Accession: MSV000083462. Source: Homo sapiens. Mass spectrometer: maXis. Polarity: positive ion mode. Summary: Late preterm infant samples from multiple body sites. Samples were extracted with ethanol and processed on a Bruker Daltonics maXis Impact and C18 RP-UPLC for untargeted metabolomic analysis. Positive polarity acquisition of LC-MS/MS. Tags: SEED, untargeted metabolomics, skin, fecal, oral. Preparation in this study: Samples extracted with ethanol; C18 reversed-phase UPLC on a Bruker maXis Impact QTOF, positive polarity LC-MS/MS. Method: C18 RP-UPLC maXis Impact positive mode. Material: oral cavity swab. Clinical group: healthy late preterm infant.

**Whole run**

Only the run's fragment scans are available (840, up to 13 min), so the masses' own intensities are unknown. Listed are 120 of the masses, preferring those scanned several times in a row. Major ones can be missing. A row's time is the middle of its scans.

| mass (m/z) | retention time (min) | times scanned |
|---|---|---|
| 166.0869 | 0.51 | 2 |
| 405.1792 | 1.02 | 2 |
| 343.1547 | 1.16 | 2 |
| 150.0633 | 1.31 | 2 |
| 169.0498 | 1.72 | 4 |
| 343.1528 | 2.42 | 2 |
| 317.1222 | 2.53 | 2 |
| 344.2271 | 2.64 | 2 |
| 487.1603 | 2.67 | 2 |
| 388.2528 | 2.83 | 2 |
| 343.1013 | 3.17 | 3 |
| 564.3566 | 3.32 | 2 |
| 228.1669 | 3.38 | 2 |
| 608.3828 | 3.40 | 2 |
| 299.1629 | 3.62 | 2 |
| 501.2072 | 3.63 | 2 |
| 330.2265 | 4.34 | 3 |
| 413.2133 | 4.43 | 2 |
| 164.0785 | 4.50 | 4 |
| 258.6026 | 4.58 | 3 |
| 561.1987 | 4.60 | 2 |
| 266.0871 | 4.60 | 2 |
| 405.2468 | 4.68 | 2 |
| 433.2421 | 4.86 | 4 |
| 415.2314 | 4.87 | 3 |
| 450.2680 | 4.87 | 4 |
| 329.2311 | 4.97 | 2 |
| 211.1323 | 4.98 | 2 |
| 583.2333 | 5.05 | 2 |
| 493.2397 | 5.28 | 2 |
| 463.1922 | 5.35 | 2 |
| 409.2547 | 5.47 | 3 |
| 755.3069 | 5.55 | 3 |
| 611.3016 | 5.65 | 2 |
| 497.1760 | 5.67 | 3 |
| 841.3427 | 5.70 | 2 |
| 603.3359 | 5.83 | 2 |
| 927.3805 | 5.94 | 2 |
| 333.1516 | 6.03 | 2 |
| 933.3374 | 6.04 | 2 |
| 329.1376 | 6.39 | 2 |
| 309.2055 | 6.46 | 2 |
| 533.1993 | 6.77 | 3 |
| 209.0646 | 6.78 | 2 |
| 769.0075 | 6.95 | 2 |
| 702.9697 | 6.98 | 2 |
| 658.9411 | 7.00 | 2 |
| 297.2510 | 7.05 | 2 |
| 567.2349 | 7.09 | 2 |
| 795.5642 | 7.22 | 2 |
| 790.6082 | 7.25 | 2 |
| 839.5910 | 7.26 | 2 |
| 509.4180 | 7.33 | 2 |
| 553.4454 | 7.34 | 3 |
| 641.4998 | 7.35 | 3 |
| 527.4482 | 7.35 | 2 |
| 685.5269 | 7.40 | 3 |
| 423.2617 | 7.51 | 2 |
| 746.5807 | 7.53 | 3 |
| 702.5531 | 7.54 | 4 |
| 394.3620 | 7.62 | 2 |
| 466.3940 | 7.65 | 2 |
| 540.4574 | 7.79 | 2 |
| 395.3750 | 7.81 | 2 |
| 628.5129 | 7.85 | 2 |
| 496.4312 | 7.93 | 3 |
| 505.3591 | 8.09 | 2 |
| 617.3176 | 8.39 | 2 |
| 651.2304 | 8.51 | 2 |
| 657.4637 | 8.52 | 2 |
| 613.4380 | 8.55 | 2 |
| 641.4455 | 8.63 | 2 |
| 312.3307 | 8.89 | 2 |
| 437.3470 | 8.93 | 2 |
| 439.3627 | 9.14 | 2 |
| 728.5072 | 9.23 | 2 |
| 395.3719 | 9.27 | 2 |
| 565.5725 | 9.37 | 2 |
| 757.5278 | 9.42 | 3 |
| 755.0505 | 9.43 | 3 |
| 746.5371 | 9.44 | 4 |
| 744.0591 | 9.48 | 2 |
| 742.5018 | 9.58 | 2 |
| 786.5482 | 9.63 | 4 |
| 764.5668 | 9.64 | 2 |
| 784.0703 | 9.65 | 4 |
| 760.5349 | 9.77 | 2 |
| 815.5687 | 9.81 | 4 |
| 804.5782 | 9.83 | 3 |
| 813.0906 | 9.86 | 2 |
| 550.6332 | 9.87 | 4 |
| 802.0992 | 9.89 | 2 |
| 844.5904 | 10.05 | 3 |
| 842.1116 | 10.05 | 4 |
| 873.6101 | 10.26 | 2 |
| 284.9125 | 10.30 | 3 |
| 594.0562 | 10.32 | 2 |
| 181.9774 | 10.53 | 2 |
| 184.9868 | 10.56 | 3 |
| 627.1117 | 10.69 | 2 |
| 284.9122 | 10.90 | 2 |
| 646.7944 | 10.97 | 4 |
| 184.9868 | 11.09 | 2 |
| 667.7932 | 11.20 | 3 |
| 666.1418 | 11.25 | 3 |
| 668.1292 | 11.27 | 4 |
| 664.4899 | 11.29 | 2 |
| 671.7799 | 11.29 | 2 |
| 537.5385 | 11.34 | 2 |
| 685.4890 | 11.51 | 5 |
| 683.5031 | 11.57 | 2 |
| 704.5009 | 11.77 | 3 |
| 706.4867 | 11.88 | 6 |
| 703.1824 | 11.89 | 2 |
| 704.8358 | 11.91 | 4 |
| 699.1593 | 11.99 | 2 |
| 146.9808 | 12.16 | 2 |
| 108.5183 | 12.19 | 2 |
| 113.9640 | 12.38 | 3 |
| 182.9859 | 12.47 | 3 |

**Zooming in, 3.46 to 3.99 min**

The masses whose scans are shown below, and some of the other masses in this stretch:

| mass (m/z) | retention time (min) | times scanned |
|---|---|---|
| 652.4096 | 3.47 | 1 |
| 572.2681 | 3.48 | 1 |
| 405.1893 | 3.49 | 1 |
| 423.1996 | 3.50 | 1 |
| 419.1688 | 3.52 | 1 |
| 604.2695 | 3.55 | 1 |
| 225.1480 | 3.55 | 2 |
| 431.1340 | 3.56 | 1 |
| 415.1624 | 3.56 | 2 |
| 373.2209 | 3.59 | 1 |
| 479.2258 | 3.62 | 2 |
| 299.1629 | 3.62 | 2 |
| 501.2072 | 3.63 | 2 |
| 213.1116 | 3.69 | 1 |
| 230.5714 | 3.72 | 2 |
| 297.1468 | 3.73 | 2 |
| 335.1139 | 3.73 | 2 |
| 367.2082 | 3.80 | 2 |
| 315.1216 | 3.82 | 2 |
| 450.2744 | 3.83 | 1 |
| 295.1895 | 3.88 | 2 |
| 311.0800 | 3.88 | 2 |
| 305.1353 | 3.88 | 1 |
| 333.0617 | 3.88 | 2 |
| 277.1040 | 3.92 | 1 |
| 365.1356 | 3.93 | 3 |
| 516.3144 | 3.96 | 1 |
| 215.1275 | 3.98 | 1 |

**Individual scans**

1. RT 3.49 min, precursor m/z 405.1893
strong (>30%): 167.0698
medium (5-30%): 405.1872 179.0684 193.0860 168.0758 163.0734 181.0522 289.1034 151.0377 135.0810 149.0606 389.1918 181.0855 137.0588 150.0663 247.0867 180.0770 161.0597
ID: C22H29O7+; most likely C22H28O7 as [M+H]+. No structure assigned. (p = 0.73).
Assigned peaks:
405.1872 precursor
193.0860 C11H13O3+
181.0855 C10H13O3+
167.0698 C9H11O3+
161.0597 C10H9O2+
149.0606 C9H9O2+
137.0588 C8H9O2+
135.0810 C9H11O+
Candidates for C22H28O7 [M+H]+, with the chance of each:
0.15 COc1cc(CCC(=O)CC(O)CCc2cc(OC)c(O)c(OC)c2)ccc1O
0.04 COc1cc(CCC2CC(O)CC(c3cc(OC)c(O)c(OC)c3)O2)ccc1O
0.81 none of these

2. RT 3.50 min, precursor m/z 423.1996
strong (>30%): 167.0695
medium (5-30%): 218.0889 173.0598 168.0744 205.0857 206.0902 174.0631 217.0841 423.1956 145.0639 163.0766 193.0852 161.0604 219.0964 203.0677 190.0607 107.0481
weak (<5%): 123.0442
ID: [M+H]+ of C22H30O8; best candidate, uncertain: 5,5'-Dimethoxysecoisolariciresinol, COc1cc(CC(CO)C(CO)Cc2cc(OC)c(O)c(OC)c2)cc(OC)c1O. (p = 0.56).
Assigned peaks:
205.0857 C12H13O3+
193.0852 C11H13O3+
173.0598 C11H9O2+
167.0695 C9H11O3+
161.0604 C10H9O2+
145.0639 C10H9O+
123.0442 C7H7O2+
107.0481 C7H7O+
Candidates for C22H30O8 [M+H]+, with the chance of each:
0.56 5,5'-Dimethoxysecoisolariciresinol, COc1cc(CC(CO)C(CO)Cc2cc(OC)c(O)c(OC)c2)cc(OC)c1O
0.04 COc1cc(CC(O)C(O)CC(O)CCc2cc(OC)c(O)c(OC)c2)ccc1O
0.40 none of these

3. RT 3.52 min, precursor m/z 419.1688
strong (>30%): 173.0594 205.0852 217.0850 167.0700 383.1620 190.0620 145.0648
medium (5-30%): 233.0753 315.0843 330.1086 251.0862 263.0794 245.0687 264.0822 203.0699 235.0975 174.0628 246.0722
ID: [M+H]+ of C22H26O8, probably syringaresinol, COc1cc(C2OCC3C(c4cc(OC)c(O)c(OC)c4)OCC23)cc(OC)c1O. (p = 0.70).
Assigned peaks:
330.1086 C18H18O6+•
315.0843 C17H15O6+
246.0722 C10H14O7+•
235.0975 C13H15O4+
217.0850 C13H13O3+
205.0852 C12H13O3+
203.0699 C12H11O3+
190.0620 C11H10O3+•
173.0594 C11H9O2+
167.0700 C9H11O3+
145.0648 C10H9O+
Candidates for C22H26O8 [M+H]+, with the chance of each:
0.70 syringaresinol, COc1cc(C2OCC3C(c4cc(OC)c(O)c(OC)c4)OCC23)cc(OC)c1O
0.05 COc1cc(O)cc(OC)c1C1OCC2C(c3c(OC)cc(O)cc3OC)OCC12
0.25 none of these

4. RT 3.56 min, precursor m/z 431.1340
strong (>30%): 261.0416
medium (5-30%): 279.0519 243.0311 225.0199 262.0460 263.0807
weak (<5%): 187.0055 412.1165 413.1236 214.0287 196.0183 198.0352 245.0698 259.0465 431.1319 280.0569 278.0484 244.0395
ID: Probably not a sample metabolite as such: iron adduct ion, FeC18H31O8+. (p = 0.68)

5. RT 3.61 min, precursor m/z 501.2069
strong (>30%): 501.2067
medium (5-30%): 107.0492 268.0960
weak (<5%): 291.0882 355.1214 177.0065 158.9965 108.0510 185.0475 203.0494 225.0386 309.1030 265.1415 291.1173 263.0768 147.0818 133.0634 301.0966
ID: C25H34NaO9+; most likely C25H34O9 as [M+Na]+. No structure assigned.

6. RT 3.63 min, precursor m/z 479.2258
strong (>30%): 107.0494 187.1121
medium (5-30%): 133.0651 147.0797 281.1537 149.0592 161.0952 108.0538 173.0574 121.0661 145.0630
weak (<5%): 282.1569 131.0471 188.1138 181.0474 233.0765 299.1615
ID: Appears at about the same time as scan 5, and the two masses fit one molecule, C25H34O9, as [M+Na]+ there and [M+H]+ here. That would make the ion C25H35O9+.
Assigned peaks:
281.1537 C19H21O2+
187.1121 C13H15O+
161.0952 C11H13O+
149.0592 C9H9O2+
147.0797 C10H11O+
133.0651 C9H9O+
107.0494 C7H7O+
Candidates for C25H34O9 [M+H]+, with the chance of each:
0.23 OCC1OC(OC(CCc2ccc(O)cc2)CC(O)CCc2ccc(O)cc2)C(O)C(O)C1O
0.77 none of these

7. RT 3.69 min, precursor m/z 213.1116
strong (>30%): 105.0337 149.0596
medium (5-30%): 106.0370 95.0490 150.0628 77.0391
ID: Tentative composition C11H17O4+. A better scan would help confirm this. (p = 0.72).
Assigned peaks:
149.0596 C9H9O2+
105.0337 C7H5O+
95.0490 C6H7O+
77.0391 C6H5+

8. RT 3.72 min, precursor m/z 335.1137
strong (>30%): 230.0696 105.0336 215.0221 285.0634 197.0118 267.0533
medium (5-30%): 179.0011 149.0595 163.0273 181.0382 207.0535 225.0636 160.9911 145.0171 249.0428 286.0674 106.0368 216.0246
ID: Likely metal adduct ion. (p = 0.52)

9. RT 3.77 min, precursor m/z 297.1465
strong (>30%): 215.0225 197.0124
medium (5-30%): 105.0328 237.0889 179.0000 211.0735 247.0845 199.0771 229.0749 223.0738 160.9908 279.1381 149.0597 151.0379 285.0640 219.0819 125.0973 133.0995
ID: Ion formula C19H21O3+; adduct and structure open. A better scan would help confirm this. Much of the strong signal is not assigned to this ion.

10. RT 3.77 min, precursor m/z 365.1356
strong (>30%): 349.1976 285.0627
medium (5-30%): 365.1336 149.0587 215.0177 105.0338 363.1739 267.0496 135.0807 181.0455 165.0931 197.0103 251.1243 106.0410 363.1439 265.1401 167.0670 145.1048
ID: Tentative composition C20H22NaO5+. A better scan would help confirm this.

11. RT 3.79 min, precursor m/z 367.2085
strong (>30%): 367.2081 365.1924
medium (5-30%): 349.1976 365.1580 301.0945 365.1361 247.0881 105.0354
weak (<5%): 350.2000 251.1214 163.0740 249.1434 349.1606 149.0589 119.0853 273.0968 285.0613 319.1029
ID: Tentative composition C18H32NaO6+.

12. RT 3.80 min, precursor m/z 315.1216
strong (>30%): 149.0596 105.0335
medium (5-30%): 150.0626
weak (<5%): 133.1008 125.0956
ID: [M+H]+ of C18H18O5; best candidate, uncertain: Diethylene glycol dibenzoate, O=C(OCCOCCOC(=O)c1ccccc1)c1ccccc1. (p = 0.54).
Assigned peaks:
149.0596 C9H9O2+
105.0335 C7H5O+
Candidates for C18H18O5 [M+H]+, with the chance of each:
0.54 Diethylene glycol dibenzoate, O=C(OCCOCCOC(=O)c1ccccc1)c1ccccc1
0.46 none of these

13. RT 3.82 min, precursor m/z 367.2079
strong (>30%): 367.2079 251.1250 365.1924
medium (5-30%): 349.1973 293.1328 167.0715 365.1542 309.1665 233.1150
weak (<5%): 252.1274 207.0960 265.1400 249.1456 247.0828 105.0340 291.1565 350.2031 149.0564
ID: Tentative composition C18H32NaO6+. A better scan would help confirm this. (p = 0.82).
Assigned peaks:
367.2079 precursor
349.1973 C18H30NaO5+
309.1665 C15H26NaO5+
291.1565 C15H24NaO4+
265.1400 C13H22NaO4+
251.1250 C12H20NaO4+
249.1456 C13H22NaO3+
233.1150 C12H18NaO3+
149.0564 C7H10NaO2+
105.0340 C7H5O+

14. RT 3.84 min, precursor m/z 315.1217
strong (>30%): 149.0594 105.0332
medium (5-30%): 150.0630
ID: [M+H]+ of C18H18O5; best candidate, uncertain: Diethylene glycol dibenzoate, O=C(OCCOCCOC(=O)c1ccccc1)c1ccccc1. (p = 0.54).
Assigned peaks:
149.0594 C9H9O2+
105.0332 C7H5O+
Candidates for C18H18O5 [M+H]+, with the chance of each:
0.54 Diethylene glycol dibenzoate, O=C(OCCOCCOC(=O)c1ccccc1)c1ccccc1
0.46 none of these

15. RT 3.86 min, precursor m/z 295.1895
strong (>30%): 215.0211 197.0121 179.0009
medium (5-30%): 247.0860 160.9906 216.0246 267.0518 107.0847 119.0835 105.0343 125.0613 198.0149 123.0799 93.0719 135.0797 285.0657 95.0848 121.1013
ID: Ion formula C17H27O4+; adduct and structure open. A better scan would help confirm this. Much of the strong signal is not assigned to this ion.

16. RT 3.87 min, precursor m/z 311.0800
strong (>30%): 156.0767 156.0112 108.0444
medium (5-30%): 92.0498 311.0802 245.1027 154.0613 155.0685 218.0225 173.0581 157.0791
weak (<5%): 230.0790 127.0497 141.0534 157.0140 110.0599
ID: [M+H]+ of C12H14N4O4S, probably Sulfadimethoxine, COc1cc(NS(=O)(=O)c2ccc(N)cc2)nc(OC)n1. (p = 0.79). Class: Benzene and substituted derivatives.
Assigned peaks:
311.0802 precursor
245.1027 C12H13N4O2+
218.0225 C6H8N3O4S+ (*S(=O)(=O)Nc1cc(OC)nc(OC)n1)
156.0767 C6H10N3O2+ (*Nc1cc(OC)nc(OC)n1)
156.0112 C6H6NO2S+ (*S(=O)(=O)c1ccc(N)cc1)
154.0613 C6H8N3O2+ (*Nc1cc(OC)nc(OC)n1)
127.0497 C5H7N2O2+
108.0444 C6H6NO+
92.0498 C6H6N+ (*c1ccc(N)cc1)
Candidates for C12H14N4O4S [M+H]+, with the chance of each:
0.79 Sulfadimethoxine, COc1cc(NS(=O)(=O)c2ccc(N)cc2)nc(OC)n1
0.09 sulphamoprine, COc1cc(OC)nc(NS(=O)(=O)c2ccc(N)cc2)n1
0.05 Sulfadoxine, COc1ncnc(NS(=O)(=O)c2ccc(N)cc2)c1OC
0.07 none of these

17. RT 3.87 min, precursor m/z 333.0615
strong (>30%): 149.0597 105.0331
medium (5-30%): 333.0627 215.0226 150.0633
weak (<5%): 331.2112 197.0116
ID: Elutes with scan 16, and the two masses fit one molecule, C12H14N4O4S, as [M+H]+ there and [M+Na]+ here. [M+Na]+ of C12H14N4O4S, probably Sulfadimethoxine, COc1cc(NS(=O)(=O)c2ccc(N)cc2)nc(OC)n1. This ion alone may not settle the call. (p = 0.74).
Assigned peaks:
333.0627 precursor
215.0226 C6H7N4O3S+
149.0597 C9H9O2+
105.0331 C7H5O+

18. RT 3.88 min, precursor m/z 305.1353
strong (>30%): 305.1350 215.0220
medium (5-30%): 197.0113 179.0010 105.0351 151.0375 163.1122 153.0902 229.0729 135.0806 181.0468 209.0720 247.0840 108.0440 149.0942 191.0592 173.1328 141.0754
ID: Tentative composition C15H22NaO5+. A better scan would help confirm this.

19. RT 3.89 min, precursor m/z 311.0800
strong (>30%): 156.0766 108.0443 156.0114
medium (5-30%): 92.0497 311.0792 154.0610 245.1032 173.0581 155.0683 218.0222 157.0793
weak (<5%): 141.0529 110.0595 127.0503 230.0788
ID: [M+H]+ of C12H14N4O4S, probably Sulfadimethoxine, COc1cc(NS(=O)(=O)c2ccc(N)cc2)nc(OC)n1. (p = 0.79).
Assigned peaks:
311.0792 precursor
245.1032 C12H13N4O2+
218.0222 C6H8N3O4S+ (*S(=O)(=O)Nc1cc(OC)nc(OC)n1)
156.0766 C6H10N3O2+ (*Nc1cc(OC)nc(OC)n1)
156.0114 C6H6NO2S+ (*S(=O)(=O)c1ccc(N)cc1)
154.0610 C6H8N3O2+ (*Nc1cc(OC)nc(OC)n1)
108.0443 C6H6NO+
92.0497 C6H6N+ (*c1ccc(N)cc1)
Candidates for C12H14N4O4S [M+H]+, with the chance of each:
0.79 Sulfadimethoxine, COc1cc(NS(=O)(=O)c2ccc(N)cc2)nc(OC)n1
0.09 sulphamoprine, COc1cc(OC)nc(NS(=O)(=O)c2ccc(N)cc2)n1
0.05 Sulfadoxine, COc1ncnc(NS(=O)(=O)c2ccc(N)cc2)c1OC
0.07 none of these

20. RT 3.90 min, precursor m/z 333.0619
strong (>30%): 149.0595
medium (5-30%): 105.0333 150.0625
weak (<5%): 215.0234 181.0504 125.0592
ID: Elutes with scan 16, and together they fit one molecule, C12H14N4O4S, as [M+H]+ there and [M+Na]+ here. [M+Na]+ of C12H14N4O4S, probably Sulfadimethoxine, COc1cc(NS(=O)(=O)c2ccc(N)cc2)nc(OC)n1. This ion alone may not settle the call. (p = 0.73).
Assigned peaks:
149.0595 C9H9O2+
105.0333 C7H5O+

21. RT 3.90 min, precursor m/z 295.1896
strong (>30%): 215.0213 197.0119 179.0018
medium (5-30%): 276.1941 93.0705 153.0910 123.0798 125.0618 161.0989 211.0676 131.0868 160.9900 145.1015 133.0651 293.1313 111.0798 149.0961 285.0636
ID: Ion formula C17H27O4+; adduct and structure open. A better scan would help confirm this. Much of the strong signal is not assigned to this ion.

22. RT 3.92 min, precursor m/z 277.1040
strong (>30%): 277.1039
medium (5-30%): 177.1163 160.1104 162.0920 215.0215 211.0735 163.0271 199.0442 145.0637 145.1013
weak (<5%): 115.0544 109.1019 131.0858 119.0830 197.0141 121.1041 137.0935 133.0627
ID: Tentative composition C13H18NaO5+. A better scan would help confirm this.

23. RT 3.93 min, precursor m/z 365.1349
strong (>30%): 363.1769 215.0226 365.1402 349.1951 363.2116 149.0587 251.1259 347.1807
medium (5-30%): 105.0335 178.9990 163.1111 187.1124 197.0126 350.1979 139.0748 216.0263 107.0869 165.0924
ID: Ion formula C20H22NaO5+; adduct and structure open. This ion alone may not settle the call.

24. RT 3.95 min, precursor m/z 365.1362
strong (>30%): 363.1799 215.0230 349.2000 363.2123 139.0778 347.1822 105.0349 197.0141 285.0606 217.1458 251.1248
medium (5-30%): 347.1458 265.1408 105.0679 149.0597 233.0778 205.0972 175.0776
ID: Tentative composition C20H22NaO5+. A better scan would help confirm this.

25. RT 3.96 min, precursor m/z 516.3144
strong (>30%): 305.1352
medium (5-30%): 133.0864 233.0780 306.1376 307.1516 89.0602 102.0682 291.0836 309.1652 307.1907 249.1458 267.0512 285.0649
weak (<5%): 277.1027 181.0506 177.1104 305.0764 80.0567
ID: Tentative composition C26H46NO9+. A better scan would help confirm this. Much of the strong signal is not assigned to this ion.

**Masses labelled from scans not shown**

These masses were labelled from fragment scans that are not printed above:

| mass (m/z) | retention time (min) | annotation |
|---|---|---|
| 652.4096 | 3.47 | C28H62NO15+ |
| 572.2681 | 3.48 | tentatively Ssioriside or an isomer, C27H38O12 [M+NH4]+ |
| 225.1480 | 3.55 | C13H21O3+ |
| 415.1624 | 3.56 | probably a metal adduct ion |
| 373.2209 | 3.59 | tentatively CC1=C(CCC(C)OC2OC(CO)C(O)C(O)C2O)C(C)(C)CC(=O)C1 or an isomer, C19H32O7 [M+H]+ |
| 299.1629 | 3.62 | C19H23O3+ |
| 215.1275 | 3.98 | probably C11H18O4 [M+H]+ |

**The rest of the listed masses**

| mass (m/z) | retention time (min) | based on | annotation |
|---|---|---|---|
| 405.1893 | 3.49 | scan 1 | probably C22H28O7 [M+H]+ |
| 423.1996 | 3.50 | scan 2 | tentatively 5,5'-Dimethoxysecoisolariciresinol, C22H30O8 [M+H]+ |
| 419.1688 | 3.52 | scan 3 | likely syringaresinol, C22H26O8 [M+H]+ |
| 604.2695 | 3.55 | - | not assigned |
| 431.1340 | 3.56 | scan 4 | probably an iron adduct ion |
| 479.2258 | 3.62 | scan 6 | probably C25H34O9 [M+H]+ |
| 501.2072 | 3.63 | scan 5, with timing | probably [M+Na]+ of the molecule that gives 479.2258 (C25H34O9) |
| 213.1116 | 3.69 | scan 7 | tentatively C11H17O4+ |
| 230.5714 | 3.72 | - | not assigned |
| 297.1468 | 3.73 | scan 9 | probably C19H21O3+ (the spectrum may be mixed) |
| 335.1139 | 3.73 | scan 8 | probably a metal adduct ion |
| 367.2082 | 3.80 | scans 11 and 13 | tentatively C18H32NaO6+ |
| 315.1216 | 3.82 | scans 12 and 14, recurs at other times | tentatively Diethylene glycol dibenzoate, C18H18O5 [M+H]+, usually a lab contaminant (perhaps background, or a peak's tail) |
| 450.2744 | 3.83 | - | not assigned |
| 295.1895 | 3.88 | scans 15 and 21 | probably C17H27O4+ (the spectrum may be mixed) |
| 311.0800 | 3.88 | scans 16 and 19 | likely Sulfadimethoxine, C12H14N4O4S [M+H]+, often an added standard |
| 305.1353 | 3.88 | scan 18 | tentatively C15H22NaO5+ |
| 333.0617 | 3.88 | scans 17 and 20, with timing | probably [M+Na]+ of the molecule that gives 311.0800 (likely Sulfadimethoxine), often an added standard |
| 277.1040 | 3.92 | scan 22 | tentatively C13H18NaO5+ |
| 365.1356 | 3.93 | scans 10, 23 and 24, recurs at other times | tentatively C20H22NaO5+ (perhaps background, or a peak's tail) |
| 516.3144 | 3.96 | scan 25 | tentatively C26H46NO9+ (the spectrum may be mixed) |

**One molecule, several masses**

- At 3.62 min, 2 masses probably come from one molecule, C25H34O9: 479.2258 [M+H]+ and 501.2072 [M+Na]+.
- At 3.88 min, 2 masses probably come from one molecule, likely Sulfadimethoxine (C12H14N4O4S), often an added standard: 311.0800 [M+H]+ and 333.0617 [M+Na]+.